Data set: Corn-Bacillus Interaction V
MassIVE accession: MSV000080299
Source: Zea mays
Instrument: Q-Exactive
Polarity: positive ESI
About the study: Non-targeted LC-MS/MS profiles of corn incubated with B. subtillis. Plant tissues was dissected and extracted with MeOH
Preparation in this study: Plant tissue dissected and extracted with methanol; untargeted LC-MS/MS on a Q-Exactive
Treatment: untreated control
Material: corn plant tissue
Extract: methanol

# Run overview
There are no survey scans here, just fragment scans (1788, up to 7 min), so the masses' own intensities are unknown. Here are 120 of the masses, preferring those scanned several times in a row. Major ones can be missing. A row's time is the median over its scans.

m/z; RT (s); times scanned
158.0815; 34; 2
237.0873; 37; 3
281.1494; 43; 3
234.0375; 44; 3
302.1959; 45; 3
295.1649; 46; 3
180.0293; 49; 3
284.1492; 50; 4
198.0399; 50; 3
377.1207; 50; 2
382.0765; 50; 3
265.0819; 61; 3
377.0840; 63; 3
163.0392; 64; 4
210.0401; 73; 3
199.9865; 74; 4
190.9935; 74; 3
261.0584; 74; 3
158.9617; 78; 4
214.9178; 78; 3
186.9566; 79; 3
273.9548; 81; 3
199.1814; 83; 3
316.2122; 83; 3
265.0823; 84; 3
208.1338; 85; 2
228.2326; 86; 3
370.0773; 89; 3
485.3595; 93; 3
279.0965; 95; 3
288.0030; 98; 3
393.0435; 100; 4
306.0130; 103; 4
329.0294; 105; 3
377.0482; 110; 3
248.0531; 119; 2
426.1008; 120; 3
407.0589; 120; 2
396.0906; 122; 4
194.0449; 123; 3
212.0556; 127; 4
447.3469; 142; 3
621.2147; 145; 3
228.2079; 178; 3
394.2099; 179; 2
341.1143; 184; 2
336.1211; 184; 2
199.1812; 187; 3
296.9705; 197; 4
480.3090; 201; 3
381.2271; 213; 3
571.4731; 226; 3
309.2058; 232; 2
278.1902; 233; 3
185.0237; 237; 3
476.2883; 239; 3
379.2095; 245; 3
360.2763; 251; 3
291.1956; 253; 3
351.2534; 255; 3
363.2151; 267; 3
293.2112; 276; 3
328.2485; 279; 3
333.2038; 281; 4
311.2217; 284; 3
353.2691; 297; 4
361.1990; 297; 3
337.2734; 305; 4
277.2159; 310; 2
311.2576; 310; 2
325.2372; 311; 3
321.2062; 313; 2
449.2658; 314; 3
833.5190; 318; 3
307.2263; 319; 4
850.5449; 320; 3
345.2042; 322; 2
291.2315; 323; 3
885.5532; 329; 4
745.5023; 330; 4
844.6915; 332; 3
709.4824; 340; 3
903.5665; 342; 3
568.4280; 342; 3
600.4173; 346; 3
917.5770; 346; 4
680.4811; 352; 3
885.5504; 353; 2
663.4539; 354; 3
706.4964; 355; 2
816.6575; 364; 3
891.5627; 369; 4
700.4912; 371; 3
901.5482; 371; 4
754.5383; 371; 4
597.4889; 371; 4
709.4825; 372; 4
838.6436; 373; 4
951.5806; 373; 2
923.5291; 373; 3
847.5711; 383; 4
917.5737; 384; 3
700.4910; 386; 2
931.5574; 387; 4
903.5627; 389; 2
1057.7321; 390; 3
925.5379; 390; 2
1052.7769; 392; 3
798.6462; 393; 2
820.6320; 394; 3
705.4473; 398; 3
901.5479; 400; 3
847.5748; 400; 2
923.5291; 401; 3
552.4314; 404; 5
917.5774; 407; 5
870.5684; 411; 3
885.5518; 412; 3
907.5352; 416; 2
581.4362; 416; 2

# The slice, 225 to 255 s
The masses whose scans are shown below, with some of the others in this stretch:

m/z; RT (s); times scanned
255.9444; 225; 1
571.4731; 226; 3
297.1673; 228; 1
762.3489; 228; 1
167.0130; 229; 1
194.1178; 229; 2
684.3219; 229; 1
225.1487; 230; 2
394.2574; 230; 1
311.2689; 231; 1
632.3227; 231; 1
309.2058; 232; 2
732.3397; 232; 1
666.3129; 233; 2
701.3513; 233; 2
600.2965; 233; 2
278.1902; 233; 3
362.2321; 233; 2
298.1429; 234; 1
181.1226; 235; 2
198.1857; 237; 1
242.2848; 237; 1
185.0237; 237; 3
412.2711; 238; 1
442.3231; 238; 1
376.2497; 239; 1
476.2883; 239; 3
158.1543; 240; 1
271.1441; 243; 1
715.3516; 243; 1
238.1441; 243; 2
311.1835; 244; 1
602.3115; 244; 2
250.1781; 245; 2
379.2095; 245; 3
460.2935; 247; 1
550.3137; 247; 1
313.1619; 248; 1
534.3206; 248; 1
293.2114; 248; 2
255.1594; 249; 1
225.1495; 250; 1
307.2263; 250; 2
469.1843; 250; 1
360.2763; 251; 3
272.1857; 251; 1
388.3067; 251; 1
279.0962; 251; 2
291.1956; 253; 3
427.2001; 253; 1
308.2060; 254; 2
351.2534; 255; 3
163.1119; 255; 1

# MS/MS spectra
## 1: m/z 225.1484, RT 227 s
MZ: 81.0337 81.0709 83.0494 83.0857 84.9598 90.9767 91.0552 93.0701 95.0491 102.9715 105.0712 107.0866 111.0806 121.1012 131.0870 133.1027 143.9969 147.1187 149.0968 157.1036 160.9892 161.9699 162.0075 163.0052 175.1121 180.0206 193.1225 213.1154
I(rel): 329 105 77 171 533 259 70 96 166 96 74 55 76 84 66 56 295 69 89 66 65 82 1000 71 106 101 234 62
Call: Ion C13H21O3+, likely [M+H]+ of C13H20O3; structure open. Some main peaks are unassigned, so the spectrum may be mixed.

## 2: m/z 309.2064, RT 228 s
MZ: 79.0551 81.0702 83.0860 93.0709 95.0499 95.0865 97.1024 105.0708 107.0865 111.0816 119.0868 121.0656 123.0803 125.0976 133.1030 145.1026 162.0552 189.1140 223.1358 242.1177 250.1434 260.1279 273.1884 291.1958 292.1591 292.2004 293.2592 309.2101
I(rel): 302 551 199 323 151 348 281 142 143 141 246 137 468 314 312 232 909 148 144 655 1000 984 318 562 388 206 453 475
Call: Tentative composition C18H29O4+. This scan alone may not settle the call.

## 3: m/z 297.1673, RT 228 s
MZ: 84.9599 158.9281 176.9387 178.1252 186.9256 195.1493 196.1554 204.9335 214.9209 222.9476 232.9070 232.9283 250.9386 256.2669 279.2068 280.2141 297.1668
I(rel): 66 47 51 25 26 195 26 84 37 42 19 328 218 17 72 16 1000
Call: Likely inorganic or metal-containing ion.

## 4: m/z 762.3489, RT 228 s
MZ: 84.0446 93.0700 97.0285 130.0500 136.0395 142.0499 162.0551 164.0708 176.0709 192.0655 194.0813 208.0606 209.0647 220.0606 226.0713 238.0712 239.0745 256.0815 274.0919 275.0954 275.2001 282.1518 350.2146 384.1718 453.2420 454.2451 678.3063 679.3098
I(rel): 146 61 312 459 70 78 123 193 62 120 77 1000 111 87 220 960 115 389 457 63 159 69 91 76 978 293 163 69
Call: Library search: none. Formula: undetermined. Fragments with one fitting formula: 142.0499 C6H8NO3+, 130.0500 C5H8NO3+, 93.0700 C7H9+, 84.0446 C4H6NO+.

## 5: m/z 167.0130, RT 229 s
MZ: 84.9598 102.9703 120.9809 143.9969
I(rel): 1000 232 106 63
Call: Likely inorganic or metal-containing ion.

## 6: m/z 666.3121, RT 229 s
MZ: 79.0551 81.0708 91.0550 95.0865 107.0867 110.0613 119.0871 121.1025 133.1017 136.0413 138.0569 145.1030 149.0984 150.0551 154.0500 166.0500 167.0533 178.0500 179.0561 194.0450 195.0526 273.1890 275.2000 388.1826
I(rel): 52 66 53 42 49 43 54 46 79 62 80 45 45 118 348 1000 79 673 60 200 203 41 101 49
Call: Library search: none. Formula: undetermined. Fragments with one fitting formula: 154.0500 C7H8NO3+, 133.1017 C10H13+, 91.0550 C7H7+, 81.0708 C6H9+, 79.0551 C6H7+.

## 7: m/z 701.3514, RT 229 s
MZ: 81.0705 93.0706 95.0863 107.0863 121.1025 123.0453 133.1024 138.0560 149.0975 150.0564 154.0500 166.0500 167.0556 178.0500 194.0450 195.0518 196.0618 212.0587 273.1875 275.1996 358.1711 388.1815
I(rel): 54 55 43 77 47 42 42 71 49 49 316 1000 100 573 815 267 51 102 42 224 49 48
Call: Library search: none. Tentative formulas, best first: C40H47F2N4O5+, score 0.60. If right, neutral C40H46F2N4O5, [M+H]+. If C40H47F2N4O5+: peaks explained: 196.0618 C6H11FNO5+, 178.0500 C9H8NO3+, 166.0500 C8H8NO3+, 154.0500 C7H8NO3+, 150.0564 C5H9FNO3+, 149.0975 C7H14FO2+, 133.1024 C7H14FO+, 123.0453 C4H8FO3+, 121.1025 C6H14FO+, 95.0863 C7H11+, 81.0705 C6H9+.

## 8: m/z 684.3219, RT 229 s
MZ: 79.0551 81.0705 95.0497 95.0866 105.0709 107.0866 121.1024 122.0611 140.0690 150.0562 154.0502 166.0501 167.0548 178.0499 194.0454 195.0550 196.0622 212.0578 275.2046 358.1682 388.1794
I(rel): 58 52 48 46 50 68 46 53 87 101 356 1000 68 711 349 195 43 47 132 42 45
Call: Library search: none. Formula: undetermined. Fragments with one fitting formula: 154.0502 C7H8NO3+, 105.0709 C8H9+, 81.0705 C6H9+, 79.0551 C6H7+.

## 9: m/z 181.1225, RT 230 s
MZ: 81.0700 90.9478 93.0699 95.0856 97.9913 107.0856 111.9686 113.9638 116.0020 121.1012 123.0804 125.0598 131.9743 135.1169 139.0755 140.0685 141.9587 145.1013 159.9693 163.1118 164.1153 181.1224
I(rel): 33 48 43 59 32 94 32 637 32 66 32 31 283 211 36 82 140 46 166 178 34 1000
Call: Ion C11H17O2+, likely [M+H]+ of C11H16O2; structure open.

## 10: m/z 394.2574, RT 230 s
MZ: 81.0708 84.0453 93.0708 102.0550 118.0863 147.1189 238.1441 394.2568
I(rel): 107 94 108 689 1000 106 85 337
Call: Tentative composition C22H36NO5+. This scan alone may not settle the call.
Fragment ions: 394.2568 = C22H36NO5+ precursor; 238.1441 = C13H20NO3+; 118.0863 = C5H12NO2+; 102.0550 = C4H8NO2+; 93.0708 = C7H9+; 84.0453 = C4H6NO+; 81.0708 = C6H9+

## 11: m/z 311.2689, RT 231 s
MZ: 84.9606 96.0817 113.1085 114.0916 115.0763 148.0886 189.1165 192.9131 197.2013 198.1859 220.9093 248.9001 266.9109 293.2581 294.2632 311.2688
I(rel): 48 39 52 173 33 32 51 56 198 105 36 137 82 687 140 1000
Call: The ion is C18H35N2O2+.
Fragment ions: 311.2688 = C18H35N2O2+ precursor; 293.2581 = C18H33N2O+ (H2O lost); 198.1859 = C12H24NO+; 197.2013 = C12H25N2+; 115.0763 = C6H11O2+; 114.0916 = C6H12NO+; 96.0817 = C6H10N+
Possible structures for C18H34N2O2 [M+H]+ (probability): 1,8-diazacycloicosane-2,9-dione, O=C1CCCCCCCCCCCNC(=O)CCCCCN1, p=0.43; not listed, p=0.57

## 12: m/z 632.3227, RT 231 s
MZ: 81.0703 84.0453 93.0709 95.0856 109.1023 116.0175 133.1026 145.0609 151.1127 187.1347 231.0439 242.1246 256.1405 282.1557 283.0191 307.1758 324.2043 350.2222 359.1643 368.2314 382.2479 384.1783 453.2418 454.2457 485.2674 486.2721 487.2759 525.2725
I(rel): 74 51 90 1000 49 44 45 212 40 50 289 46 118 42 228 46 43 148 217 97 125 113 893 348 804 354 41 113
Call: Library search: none. Formula: undetermined. Fragments with one fitting formula: 145.0609 C5H9N2O3+, 95.0856 C7H11+, 84.0453 C4H6NO+, 81.0703 C6H9+.

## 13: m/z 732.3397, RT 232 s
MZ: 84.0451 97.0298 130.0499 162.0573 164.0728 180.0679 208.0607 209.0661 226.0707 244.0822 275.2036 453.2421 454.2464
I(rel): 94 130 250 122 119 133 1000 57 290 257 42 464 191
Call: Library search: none. Formula: undetermined. Fragments with one fitting formula: 130.0499 C5H8NO3+, 84.0451 C4H6NO+.

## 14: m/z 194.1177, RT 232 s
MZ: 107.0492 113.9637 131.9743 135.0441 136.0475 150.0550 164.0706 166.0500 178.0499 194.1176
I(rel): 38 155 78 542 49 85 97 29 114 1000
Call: Ion C11H16NO2+, likely [M+H]+ of C11H15NO2; structure open.
Fragment ions: 194.1176 = C11H16NO2+ precursor; 164.0706 = C9H10NO2+ (C2H6 lost); 150.0550 = C8H8NO2+ (C3H8 lost); 135.0441 = C8H7O2+ (C3H9N lost); 107.0492 = C7H7O+ (C4H9NO lost)

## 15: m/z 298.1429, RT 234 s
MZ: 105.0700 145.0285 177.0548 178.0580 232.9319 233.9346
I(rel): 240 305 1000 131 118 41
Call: The ion is C18H20NO3+. Class: Cinnamic acids and derivatives.
Fragment ions: 177.0548 = C10H9O3+; 145.0285 = C9H5O2+; 105.0700 = C8H9+

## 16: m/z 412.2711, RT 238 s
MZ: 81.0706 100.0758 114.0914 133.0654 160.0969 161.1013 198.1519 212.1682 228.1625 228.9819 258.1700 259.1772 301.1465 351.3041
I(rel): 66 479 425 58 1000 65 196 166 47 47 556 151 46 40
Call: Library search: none. Tentative formulas, best first: C22H38NO6+, score 0.25. Fragments with one fitting formula: 100.0758 C5H10NO+, 81.0706 C6H9+.

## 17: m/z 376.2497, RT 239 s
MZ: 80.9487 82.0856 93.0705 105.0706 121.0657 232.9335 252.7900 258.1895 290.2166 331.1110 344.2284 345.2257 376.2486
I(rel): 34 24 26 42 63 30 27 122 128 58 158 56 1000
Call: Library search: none. Formula: undetermined. Fragments with one fitting formula: 121.0657 C8H9O+, 105.0706 C8H9+, 93.0705 C7H9+.

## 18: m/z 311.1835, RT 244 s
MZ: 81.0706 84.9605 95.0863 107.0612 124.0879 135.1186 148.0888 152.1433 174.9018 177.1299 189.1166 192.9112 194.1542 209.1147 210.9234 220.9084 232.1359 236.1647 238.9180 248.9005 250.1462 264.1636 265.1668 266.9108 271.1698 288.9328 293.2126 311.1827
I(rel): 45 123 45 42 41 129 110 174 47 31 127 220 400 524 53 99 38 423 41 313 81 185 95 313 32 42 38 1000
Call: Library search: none. Formula: undetermined. Fragments with one fitting formula: 152.1433 C10H18N+, 95.0863 C7H11+, 81.0706 C6H9+.

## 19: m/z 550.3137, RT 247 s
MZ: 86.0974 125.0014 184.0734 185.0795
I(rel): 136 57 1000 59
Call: The ion is C26H49NO9P+. Class: Glycerophospholipids.
Fragment ions: 184.0734 = C5H15NO4P+; 86.0974 = C5H12N+

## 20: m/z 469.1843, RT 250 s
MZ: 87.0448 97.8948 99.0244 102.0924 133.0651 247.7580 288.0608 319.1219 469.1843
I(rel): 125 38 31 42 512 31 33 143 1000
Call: The ion is C24H30NaO8+. Another ion of the same compound would help confirm this.
Fragment ions: 469.1843 = C24H30NaO8+ precursor; 133.0651 = C9H9O+; 87.0448 = C4H7O2+

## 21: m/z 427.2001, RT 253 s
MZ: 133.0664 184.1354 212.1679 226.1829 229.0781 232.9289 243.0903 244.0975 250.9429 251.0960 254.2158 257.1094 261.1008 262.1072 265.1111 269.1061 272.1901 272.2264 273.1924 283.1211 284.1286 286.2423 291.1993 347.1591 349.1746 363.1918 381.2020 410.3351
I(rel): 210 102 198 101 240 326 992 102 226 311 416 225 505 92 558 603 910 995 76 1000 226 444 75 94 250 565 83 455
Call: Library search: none. Tentative formulas, best first: C20H32N2O6P+, score 0.15.

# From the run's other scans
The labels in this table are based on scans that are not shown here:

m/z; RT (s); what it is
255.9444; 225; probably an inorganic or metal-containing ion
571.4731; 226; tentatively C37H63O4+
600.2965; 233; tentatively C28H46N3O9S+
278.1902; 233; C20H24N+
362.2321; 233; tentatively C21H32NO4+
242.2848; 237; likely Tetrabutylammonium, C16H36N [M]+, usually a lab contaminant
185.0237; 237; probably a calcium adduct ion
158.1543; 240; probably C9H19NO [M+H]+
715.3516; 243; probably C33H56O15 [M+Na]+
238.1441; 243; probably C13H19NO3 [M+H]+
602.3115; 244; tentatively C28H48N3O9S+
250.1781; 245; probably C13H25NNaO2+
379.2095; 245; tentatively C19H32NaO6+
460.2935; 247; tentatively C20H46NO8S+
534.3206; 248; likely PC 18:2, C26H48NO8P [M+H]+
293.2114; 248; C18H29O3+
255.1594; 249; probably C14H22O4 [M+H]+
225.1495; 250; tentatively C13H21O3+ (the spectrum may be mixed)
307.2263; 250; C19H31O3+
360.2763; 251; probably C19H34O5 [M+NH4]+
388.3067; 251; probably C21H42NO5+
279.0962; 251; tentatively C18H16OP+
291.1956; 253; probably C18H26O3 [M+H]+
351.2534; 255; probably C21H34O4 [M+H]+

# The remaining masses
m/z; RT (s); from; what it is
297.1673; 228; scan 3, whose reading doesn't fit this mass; no label
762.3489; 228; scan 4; no label
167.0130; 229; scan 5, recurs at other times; probably an inorganic or metal-containing ion (perhaps background, or a peak's tail)
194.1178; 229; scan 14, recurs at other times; probably C11H15NO2 [M+H]+ (perhaps background, or a peak's tail)
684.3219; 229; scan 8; no label
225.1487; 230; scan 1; probably C13H20O3 [M+H]+ (the spectrum may be mixed)
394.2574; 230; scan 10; tentatively C22H36NO5+
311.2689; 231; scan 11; C18H35N2O2+
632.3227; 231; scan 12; no label
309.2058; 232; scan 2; tentatively C18H29O4+
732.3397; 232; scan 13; no label
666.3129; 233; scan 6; no label
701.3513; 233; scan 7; no label
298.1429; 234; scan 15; C18H20NO3+
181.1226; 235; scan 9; probably C11H16O2 [M+H]+
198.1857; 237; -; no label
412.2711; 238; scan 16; no label
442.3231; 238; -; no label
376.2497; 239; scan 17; no label
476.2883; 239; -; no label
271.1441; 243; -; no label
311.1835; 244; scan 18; no label
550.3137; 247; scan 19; C26H49NO9P+
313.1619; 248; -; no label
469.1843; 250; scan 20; probably C24H30NaO8+
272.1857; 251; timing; probably [M+NH4]+ of the molecule that gives 255.1594 (C14H22O4)
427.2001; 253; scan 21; no label
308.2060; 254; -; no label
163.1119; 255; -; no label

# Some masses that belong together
- At 249 s, 2 masses probably come from one molecule, C14H22O4: 255.1594 [M+H]+ and 272.1857 [M+NH4]+.